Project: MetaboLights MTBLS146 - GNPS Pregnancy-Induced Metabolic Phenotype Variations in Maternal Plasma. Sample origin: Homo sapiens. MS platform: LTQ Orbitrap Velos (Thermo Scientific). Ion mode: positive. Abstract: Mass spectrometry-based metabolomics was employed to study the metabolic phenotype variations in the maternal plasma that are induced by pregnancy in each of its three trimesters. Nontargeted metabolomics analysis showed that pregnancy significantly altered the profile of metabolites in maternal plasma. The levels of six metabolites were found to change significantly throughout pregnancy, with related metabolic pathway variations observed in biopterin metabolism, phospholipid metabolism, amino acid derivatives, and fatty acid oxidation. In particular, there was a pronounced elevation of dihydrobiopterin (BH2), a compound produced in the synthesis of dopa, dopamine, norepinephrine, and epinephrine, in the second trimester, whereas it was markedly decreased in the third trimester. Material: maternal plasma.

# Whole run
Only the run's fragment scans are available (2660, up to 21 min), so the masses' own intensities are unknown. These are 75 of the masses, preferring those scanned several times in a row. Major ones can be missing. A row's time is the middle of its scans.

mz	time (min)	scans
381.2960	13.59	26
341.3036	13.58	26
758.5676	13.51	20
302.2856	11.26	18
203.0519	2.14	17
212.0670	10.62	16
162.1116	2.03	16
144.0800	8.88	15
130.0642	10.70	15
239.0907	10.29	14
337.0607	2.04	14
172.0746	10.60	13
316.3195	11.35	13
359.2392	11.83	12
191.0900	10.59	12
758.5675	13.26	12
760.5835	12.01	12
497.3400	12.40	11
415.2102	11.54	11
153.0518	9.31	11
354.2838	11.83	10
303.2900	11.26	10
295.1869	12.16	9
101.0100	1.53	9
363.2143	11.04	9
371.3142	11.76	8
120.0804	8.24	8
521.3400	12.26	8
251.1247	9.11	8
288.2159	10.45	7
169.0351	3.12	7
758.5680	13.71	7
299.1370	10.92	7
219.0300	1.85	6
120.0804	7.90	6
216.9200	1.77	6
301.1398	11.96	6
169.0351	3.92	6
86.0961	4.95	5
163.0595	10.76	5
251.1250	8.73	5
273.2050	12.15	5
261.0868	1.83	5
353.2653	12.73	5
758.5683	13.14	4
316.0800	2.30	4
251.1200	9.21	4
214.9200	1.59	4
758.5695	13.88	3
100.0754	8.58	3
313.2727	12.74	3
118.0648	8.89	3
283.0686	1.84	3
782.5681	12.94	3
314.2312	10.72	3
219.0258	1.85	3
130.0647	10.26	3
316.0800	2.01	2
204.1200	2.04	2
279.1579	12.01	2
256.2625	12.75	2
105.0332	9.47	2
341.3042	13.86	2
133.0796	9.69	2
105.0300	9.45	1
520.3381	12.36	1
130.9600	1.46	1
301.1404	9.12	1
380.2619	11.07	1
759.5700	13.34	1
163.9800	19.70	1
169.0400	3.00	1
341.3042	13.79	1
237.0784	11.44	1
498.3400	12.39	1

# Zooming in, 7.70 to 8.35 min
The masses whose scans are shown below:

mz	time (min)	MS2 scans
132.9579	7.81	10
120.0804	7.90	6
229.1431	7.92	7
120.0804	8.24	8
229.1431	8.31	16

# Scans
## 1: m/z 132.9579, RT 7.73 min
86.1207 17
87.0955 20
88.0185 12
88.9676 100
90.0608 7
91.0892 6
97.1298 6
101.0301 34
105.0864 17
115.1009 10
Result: Likely inorganic or metal-containing ion. A better scan would help confirm this.

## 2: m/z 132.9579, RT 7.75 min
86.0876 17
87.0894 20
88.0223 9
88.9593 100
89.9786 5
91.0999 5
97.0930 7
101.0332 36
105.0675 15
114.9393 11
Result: Likely inorganic or metal-containing ion. A better scan would help confirm this.

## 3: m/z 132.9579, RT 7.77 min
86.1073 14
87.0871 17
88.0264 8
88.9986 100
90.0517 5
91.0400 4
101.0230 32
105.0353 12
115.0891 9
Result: Likely inorganic or metal-containing ion. A better scan would help confirm this.

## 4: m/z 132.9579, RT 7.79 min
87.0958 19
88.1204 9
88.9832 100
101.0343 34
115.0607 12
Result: Likely inorganic or metal-containing ion. A better scan would help confirm this.

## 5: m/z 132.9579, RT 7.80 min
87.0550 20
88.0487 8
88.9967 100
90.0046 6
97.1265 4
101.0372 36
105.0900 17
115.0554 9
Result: Likely inorganic or metal-containing ion. A better scan would help confirm this.

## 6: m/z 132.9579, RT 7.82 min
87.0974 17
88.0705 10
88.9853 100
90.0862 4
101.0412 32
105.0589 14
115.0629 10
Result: Likely inorganic or metal-containing ion. A better scan would help confirm this.

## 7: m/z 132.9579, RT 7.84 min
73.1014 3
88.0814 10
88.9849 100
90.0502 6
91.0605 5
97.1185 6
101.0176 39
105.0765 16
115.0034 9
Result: Likely inorganic or metal-containing ion. A better scan would help confirm this.

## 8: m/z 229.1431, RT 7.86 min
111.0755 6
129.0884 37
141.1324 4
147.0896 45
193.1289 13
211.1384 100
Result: Ion formula probably C12H21O4+. Much of the strong signal is not assigned to this ion.

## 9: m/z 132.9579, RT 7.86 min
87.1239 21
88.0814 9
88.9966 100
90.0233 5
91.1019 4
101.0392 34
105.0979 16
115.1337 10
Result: Likely inorganic or metal-containing ion. A better scan would help confirm this.

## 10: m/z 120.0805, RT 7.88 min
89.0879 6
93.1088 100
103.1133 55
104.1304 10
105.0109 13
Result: Ion formula C8H10N+; adduct and structure open. A better scan would help confirm this. Much of the strong signal is not assigned to this ion.

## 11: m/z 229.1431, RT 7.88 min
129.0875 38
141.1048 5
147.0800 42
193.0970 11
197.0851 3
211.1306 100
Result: Ion formula probably C12H21O4+. A better scan would help confirm this.

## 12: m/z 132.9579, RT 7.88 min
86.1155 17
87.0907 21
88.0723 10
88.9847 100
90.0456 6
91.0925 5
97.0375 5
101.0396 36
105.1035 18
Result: Likely inorganic or metal-containing ion. A better scan would help confirm this.

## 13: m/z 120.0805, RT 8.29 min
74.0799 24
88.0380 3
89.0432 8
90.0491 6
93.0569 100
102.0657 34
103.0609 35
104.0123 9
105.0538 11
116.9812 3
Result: Ion formula probably C8H10N+. A better scan would help confirm this. Much of the strong signal is not assigned to this ion.

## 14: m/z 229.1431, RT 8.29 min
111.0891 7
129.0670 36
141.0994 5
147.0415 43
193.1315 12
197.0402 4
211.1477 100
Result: Ion formula probably C12H21O4+. A better scan would help confirm this. Much of the strong signal is not assigned to this ion.

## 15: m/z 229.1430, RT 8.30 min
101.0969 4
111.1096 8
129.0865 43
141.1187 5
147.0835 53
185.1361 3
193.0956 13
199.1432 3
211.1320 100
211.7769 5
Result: Ion formula probably C12H21O4+. A better scan would help confirm this. Much of the strong signal is not assigned to this ion.

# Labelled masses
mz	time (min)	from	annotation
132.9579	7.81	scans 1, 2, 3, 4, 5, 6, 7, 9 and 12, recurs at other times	probably an inorganic or metal-containing ion (perhaps background, or a peak's tail)
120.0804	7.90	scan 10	probably C8H10N+ (the spectrum may be mixed)
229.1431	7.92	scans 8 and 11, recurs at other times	tentatively C12H21O4+ (the spectrum may be mixed) (perhaps background, or a peak's tail)
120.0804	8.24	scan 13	tentatively C8H10N+ (the spectrum may be mixed)
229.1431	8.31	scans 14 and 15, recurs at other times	tentatively C12H21O4+ (the spectrum may be mixed) (perhaps background, or a peak's tail)